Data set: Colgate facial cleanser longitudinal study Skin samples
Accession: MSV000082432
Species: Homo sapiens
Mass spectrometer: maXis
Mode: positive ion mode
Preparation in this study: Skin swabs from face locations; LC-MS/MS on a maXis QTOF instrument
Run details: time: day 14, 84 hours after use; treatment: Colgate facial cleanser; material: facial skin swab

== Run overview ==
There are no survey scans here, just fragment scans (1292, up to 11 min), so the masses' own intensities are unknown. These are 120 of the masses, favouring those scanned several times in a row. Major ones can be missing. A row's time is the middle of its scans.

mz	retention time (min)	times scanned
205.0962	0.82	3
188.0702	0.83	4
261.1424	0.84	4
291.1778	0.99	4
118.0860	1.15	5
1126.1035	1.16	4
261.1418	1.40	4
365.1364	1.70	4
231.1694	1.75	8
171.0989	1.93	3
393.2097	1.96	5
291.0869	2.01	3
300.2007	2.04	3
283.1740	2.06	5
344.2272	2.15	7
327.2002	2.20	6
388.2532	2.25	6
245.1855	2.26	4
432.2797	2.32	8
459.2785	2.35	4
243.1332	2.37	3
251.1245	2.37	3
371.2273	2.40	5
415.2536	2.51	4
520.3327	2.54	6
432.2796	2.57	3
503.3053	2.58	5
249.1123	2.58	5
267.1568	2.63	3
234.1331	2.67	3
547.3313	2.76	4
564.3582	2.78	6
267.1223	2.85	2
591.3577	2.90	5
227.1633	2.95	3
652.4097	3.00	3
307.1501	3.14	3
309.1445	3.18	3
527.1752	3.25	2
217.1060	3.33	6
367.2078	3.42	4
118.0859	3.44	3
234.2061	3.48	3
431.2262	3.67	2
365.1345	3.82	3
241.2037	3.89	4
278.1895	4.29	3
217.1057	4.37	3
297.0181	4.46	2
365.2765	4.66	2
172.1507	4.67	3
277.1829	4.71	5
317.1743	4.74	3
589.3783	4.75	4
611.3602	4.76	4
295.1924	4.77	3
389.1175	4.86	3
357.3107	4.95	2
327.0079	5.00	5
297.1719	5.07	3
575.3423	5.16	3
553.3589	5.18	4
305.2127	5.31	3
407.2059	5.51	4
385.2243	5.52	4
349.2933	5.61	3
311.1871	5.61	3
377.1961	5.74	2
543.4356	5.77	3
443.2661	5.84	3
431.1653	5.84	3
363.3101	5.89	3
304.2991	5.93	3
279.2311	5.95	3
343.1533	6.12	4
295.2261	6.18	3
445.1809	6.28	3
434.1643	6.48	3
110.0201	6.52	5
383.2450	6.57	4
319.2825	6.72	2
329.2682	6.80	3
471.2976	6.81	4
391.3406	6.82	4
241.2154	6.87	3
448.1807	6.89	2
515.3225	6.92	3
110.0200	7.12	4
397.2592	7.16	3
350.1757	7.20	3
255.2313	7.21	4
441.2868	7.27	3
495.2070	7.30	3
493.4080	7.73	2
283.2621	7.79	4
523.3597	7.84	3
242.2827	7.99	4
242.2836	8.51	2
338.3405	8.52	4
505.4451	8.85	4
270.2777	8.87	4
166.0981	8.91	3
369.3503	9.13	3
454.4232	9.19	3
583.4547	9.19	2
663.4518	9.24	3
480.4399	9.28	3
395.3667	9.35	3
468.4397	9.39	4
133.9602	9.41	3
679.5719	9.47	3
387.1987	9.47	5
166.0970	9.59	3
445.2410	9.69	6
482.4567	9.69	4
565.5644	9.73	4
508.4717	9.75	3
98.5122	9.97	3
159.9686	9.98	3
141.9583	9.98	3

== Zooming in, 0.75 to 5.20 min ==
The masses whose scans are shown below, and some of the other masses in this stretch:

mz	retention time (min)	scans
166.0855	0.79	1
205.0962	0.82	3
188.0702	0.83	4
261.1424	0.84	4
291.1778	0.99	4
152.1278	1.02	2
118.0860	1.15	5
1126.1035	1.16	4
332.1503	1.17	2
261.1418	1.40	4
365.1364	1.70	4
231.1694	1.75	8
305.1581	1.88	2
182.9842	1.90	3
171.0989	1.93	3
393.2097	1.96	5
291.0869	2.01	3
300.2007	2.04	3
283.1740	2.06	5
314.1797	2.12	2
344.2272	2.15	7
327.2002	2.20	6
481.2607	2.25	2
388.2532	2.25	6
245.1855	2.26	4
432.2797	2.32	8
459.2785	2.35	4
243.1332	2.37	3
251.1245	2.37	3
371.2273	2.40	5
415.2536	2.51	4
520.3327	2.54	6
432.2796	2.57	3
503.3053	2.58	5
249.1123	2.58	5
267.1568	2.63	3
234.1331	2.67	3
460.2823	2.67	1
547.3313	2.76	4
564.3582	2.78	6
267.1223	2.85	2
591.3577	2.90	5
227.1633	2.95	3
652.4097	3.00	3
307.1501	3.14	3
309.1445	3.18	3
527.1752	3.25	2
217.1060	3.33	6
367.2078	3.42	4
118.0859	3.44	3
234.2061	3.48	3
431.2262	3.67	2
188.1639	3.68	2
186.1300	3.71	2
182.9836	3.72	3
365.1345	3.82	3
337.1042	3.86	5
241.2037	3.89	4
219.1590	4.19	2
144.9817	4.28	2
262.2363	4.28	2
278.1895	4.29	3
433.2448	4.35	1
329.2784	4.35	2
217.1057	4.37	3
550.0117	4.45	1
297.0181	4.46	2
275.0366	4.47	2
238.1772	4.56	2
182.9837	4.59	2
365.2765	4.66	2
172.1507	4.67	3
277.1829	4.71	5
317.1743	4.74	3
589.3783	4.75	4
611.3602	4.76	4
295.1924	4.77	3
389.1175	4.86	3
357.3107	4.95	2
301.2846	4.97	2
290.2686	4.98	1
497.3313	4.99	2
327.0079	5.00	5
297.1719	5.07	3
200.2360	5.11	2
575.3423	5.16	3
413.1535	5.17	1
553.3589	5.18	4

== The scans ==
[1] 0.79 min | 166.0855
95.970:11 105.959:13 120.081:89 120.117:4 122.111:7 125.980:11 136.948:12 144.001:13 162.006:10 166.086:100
Ion C9H12NO2+, likely [M+H]+ of C9H11NO2; structure open. (p = 0.99).
Possible structures for C9H11NO2 [M+H]+ (probability):
Phenylalanine, NC(Cc1ccccc1)C(=O)O: 0.17
not listed: 0.83
Peaks:
120.081 = C8H10N+ loss of CH2O2
166.086 = precursor

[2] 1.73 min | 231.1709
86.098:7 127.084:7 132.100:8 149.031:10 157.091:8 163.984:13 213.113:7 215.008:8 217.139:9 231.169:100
The ion is C11H23N2O3+. This scan alone may not settle the call.

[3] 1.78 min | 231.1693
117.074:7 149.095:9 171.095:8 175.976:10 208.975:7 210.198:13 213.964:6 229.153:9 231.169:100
The ion is C11H23N2O3+. This scan alone may not settle the call.

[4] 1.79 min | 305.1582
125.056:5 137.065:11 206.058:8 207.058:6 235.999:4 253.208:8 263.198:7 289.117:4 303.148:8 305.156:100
Tentative composition C12H26NaO7+. Another ion of the same compound would help confirm this.

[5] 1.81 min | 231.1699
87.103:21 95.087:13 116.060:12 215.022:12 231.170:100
The ion is C11H23N2O3+. This scan alone may not settle the call.

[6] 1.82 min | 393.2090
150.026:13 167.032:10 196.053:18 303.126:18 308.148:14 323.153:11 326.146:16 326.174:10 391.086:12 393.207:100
The ion is C16H34NaO9+. Another ion of the same compound would help confirm this.

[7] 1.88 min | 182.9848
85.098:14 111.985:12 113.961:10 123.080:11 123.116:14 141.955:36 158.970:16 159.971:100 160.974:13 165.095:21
Likely inorganic or metal-containing ion. This scan alone may not settle the call. (p = 0.78)

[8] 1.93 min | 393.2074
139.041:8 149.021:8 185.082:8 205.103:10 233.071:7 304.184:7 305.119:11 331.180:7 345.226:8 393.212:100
Tentative composition C16H34NaO9+. Another ion of the same compound would help confirm this.

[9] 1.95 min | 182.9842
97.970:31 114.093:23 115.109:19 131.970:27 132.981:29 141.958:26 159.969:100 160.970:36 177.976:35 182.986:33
Likely inorganic or metal-containing ion. (p = 0.80)

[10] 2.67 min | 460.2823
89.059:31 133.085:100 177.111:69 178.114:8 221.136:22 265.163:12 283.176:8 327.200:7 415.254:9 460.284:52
Likely decaethylene glycol, OCCOCCOCCOCCOCCOCCOCCOCCOCCOCCO (C20H42O11, [M+H]+). The selected precursor is its M+1 isotope peak. (p = 0.77)

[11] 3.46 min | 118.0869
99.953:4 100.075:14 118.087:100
The ion is C5H12NO2+. (p = 1.00).
Peaks:
100.075 = C5H10NO+ loss of H2O
118.087 = precursor

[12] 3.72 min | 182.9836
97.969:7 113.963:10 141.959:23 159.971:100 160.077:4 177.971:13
Likely inorganic or metal-containing ion. (p = 0.80)

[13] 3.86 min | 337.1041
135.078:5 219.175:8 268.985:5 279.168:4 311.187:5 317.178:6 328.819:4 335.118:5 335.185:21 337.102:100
Tentative composition C18H18NaO5+. Another ion of the same compound would help confirm this.

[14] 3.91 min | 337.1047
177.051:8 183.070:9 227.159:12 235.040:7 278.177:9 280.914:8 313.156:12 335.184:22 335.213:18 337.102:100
Tentative composition C18H18NaO5+. Another ion of the same compound would help confirm this.

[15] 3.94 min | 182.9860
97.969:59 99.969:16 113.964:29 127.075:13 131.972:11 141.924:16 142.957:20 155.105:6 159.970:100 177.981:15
Likely inorganic or metal-containing ion. (p = 0.80)

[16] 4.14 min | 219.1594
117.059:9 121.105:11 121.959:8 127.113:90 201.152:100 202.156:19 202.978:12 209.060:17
The ion is C11H23O4+. This scan alone may not settle the call.

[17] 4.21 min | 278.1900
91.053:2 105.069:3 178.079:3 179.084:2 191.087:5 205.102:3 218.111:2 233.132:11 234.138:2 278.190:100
The ion is C20H24N+. This scan alone may not settle the call. (p = 0.97).
Peaks:
91.053 = C7H7+ loss of C13H17N
105.069 = C8H9+ loss of C12H15N
205.102 = C16H13+ loss of C4H11N
233.132 = C18H17+ loss of C2H7N
278.190 = precursor

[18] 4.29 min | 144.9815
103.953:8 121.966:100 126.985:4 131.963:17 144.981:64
Likely inorganic or metal-containing ion. (p = 0.80)

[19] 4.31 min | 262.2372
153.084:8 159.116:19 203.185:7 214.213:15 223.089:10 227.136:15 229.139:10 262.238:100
Tentative composition C14H32NO3+. This scan alone may not settle the call.

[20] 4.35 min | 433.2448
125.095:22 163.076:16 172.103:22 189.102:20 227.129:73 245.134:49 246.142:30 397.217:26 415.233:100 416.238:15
Tentative composition C21H37O9+. This scan alone may not settle the call.

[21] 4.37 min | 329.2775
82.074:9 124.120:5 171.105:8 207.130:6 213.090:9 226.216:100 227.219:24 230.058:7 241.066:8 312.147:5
Ion C18H37N2O3+, likely [M+H]+ of C18H36N2O3; structure open. This scan alone may not settle the call. (p = 0.75).
Peaks:
226.216 = C14H28NO+ loss of C4H9NO2

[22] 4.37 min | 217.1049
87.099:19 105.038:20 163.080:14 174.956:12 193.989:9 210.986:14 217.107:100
Tentative composition C10H17O5+. This scan alone may not settle the call.

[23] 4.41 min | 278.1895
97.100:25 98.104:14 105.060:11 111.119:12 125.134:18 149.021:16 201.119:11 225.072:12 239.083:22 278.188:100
Tentative composition C20H24N+. This scan alone may not settle the call. Much of the strong signal is not assigned to this ion.

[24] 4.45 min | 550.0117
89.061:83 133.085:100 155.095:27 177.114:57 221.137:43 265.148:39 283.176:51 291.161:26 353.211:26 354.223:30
Low-mass fragments fit 89.061 C4H9O2+. Possible markers: 89.061 (polyethylene glycol unit). No formula scored well. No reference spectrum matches.

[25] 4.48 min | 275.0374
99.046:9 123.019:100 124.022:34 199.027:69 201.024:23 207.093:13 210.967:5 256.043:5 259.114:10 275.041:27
Ion C9H18Cl2O3P+, likely [M+H]+ of C9H17Cl2O3P; structure open. This scan alone may not settle the call. (p = 0.72).
Possible structures for C9H17Cl2O3P [M+H]+ (probability):
C=C(C)P(=O)(OC(C)CCl)OC(C)CCl: 0.33
C=CCP(=O)(OCC(C)Cl)OCC(C)Cl: 0.04
CC=CP(=O)(OCCCCl)OCCCCl: 0.03
not listed: 0.60
Peaks:
123.019 = C3H8O3P+ loss of C6H10Cl2
199.027 = C6H13ClO3P+ loss of C3H5Cl

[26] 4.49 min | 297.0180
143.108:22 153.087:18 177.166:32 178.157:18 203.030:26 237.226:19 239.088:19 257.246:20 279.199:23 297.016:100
Appears at about the same time as scan 25, and the two masses fit one molecule, C9H17Cl2O3P, as [M+H]+ there and [M+Na]+ here. The ion is then C9H17Cl2NaO3P+.

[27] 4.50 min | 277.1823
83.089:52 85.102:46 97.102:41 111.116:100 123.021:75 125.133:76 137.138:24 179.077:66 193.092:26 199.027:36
Tentative composition C14H29O3S+. This scan alone may not settle the call.

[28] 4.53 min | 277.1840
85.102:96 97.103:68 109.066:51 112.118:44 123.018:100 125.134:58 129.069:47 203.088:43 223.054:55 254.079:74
Tentative composition C14H29O3S+. This scan alone may not settle the call. Much of the strong signal is not assigned to this ion.

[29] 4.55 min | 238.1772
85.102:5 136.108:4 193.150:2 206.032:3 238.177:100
Tentatively NAE 10:0, CCCCCCCCCC(=O)NCCO or a related isomer (C12H25NO2, [M+Na]+). Another ion of the same compound would help confirm this. (p = 0.51).
Peaks:
85.102 = C6H13+ loss of C6H12NNaO2
136.108 = C7H15NNa+ loss of C5H10O2
238.177 = precursor

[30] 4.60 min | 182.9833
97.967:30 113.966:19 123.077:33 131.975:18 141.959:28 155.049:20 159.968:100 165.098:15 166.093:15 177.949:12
Likely inorganic or metal-containing ion. (p = 0.80)

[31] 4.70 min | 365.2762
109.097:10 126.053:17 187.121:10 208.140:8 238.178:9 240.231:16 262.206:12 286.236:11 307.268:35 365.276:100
Tentative composition C19H38N2NaO3+.

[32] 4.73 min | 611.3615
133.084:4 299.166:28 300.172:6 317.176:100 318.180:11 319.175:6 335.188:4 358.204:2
Tentative composition C28H60NaO8S2+. (p = 0.67)

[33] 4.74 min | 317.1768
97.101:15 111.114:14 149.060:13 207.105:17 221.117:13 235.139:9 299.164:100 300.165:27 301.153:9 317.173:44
Tentative composition C19H25O4+. This scan alone may not settle the call. (p = 0.76).
Peaks:
97.101 = C7H13+
149.060 = C9H9O2+ loss of C10H16O2
221.117 = C13H17O3+ loss of C6H8O
299.164 = C19H23O3+ loss of H2O
317.173 = precursor

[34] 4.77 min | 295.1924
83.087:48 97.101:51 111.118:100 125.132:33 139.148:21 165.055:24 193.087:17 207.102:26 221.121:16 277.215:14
Tentative composition C14H31O4S+. (p = 0.86).
Possible structures for C14H30O4S [M+H]+ (probability):
sodium-tetradecyl-sulfate, CCCCC(CC)CCC(CC(C)C)OS(=O)(=O)O: 0.11
3-hydroxytetradecane-7-sulfonic acid, CCCCCCCC(CCCC(O)CC)S(=O)(=O)O: 0.06
10-hydroxytetradecane-7-sulfonic acid, CCCCCCC(CCC(O)CCCC)S(=O)(=O)O: 0.06
2-hydroxytetradecane-7-sulfonic acid, CCCCCCCC(CCCCC(C)O)S(=O)(=O)O: 0.05
6-hydroxytetradecane-4-sulfonic acid, CCCCCCCCC(O)CC(CCC)S(=O)(=O)O: 0.04
not listed: 0.68
Peaks:
97.101 = C7H13+
111.118 = C8H15+
125.132 = C9H17+
139.148 = C10H19+
221.121 = C10H21O3S+ loss of C4H10O

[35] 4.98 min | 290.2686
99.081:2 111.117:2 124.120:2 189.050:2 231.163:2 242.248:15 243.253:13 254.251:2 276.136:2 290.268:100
Ion C16H36NO3+, likely [M+H]+ of C16H35NO3; structure open. (p = 0.91).
Peaks:
99.081 = C6H11O+
111.117 = C8H15+
242.248 = C15H32NO+ loss of CH4O2
290.268 = precursor

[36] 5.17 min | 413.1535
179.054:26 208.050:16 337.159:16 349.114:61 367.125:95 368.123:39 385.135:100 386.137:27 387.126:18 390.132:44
Ranked ion formulas (unconfirmed): C18H25N2O9+, score 0.11. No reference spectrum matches.

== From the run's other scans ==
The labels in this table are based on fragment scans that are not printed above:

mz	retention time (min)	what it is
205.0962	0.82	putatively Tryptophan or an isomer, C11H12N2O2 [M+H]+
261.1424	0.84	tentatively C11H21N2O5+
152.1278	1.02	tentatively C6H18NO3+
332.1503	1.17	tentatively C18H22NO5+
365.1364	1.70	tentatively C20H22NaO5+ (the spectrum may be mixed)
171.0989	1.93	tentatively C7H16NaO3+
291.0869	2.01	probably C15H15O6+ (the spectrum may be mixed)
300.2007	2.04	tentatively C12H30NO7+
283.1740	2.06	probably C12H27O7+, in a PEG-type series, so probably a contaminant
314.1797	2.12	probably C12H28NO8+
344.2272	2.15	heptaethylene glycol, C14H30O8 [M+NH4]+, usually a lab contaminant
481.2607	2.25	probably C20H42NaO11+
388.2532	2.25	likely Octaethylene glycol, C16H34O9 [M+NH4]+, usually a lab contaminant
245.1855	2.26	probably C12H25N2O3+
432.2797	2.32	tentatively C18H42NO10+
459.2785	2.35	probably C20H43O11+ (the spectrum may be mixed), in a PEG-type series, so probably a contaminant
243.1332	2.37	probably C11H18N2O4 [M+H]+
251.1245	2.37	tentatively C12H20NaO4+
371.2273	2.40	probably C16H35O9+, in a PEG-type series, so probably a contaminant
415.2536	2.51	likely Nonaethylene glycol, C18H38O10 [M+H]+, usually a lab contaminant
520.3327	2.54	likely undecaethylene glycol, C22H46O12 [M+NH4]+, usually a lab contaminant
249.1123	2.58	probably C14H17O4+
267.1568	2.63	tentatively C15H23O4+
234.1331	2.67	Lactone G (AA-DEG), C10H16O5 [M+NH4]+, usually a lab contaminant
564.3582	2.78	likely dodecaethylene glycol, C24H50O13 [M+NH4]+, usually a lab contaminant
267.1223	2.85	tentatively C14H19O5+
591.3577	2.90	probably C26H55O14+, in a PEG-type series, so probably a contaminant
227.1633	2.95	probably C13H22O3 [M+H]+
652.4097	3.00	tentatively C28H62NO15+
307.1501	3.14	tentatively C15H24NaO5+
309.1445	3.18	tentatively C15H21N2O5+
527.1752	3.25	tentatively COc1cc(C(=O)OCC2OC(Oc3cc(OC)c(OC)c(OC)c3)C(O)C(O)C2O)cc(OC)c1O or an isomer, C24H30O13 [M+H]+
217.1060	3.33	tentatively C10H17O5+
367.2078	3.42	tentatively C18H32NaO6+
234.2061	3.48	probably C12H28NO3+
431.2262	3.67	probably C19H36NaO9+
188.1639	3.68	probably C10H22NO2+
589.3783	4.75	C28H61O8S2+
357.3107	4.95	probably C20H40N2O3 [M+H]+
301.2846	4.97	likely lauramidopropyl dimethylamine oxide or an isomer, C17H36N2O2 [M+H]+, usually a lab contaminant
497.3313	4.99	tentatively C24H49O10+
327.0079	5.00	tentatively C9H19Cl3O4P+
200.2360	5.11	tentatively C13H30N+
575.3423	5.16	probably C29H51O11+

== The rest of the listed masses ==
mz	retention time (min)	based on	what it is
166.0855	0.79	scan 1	probably C9H11NO2 [M+H]+
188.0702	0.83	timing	probably [M+H-NH3]+ of the molecule that gives 205.0962 (putatively Tryptophan or an isomer)
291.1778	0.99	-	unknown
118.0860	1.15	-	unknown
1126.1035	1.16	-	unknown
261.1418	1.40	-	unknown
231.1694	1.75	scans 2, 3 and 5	probably C11H23N2O3+
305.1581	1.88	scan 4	tentatively C12H26NaO7+
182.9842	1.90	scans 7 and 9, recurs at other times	probably an inorganic or metal-containing ion (perhaps background, or a peak's tail)
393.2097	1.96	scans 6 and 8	probably C16H34NaO9+
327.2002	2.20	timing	probably [M+H]+ of the molecule that gives 344.2272 (heptaethylene glycol), usually a lab contaminant
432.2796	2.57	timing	probably [M+NH4]+ of the molecule that gives 415.2536 (likely Nonaethylene glycol), usually a lab contaminant
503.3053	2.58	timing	probably [M+H]+ of the molecule that gives 520.3327 (likely undecaethylene glycol), usually a lab contaminant
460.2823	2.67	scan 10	perhaps an isotope peak of C20H43O11+
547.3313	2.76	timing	probably [M+H]+ of the molecule that gives 564.3582 (likely dodecaethylene glycol), usually a lab contaminant
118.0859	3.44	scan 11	C5H12NO2+
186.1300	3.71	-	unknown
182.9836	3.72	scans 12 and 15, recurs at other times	probably an inorganic or metal-containing ion (perhaps background, or a peak's tail)
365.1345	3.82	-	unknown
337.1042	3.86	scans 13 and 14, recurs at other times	tentatively C18H18NaO5+ (perhaps background, or a peak's tail)
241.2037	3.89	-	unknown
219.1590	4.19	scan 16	probably C11H23O4+
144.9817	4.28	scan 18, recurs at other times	probably an inorganic or metal-containing ion (perhaps background, or a peak's tail)
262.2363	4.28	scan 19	tentatively C14H32NO3+
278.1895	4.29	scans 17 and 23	probably C20H24N+
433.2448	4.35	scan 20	tentatively C21H37O9+
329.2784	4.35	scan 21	probably C18H36N2O3 [M+H]+
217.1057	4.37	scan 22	tentatively C10H17O5+
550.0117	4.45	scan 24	unknown
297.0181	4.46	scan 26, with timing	probably [M+Na]+ of the molecule that gives 275.0366 (C9H17Cl2O3P)
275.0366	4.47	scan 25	probably C9H17Cl2O3P [M+H]+
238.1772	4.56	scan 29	tentatively NAE 10:0 or an isomer, C12H25NO2 [M+Na]+
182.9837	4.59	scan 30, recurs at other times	probably an inorganic or metal-containing ion (perhaps background, or a peak's tail)
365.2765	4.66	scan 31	tentatively C19H38N2NaO3+
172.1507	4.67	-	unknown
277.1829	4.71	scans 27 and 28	tentatively C14H29O3S+
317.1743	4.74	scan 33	tentatively C19H25O4+
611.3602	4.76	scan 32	tentatively C28H60NaO8S2+
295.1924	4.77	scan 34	tentatively C14H31O4S+
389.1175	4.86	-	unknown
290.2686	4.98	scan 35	probably C16H35NO3 [M+H]+
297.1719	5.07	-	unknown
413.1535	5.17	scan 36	unknown
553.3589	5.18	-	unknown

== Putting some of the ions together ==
- At 0.82 min, 2 masses probably come from one molecule, putatively Tryptophan or an isomer (C11H12N2O2): 205.0962 [M+H]+ and 188.0702 [M+H-NH3]+.
- At 2.15 min, 2 masses probably come from one molecule, heptaethylene glycol (C14H30O8), usually a lab contaminant: 344.2272 [M+NH4]+ and 327.2002 [M+H]+.
- At 2.51 min, 2 masses probably come from one molecule, likely Nonaethylene glycol (C18H38O10), usually a lab contaminant: 415.2536 [M+H]+ and 432.2796 [M+NH4]+.
- At 2.54 min, 2 masses probably come from one molecule, likely undecaethylene glycol (C22H46O12), usually a lab contaminant: 520.3327 [M+NH4]+ and 503.3053 [M+H]+.
- At 2.78 min, 2 masses probably come from one molecule, likely dodecaethylene glycol (C24H50O13), usually a lab contaminant: 564.3582 [M+NH4]+ and 547.3313 [M+H]+.
- At 4.47 min, 2 masses probably come from one molecule, C9H17Cl2O3P: 275.0366 [M+H]+ and 297.0181 [M+Na]+.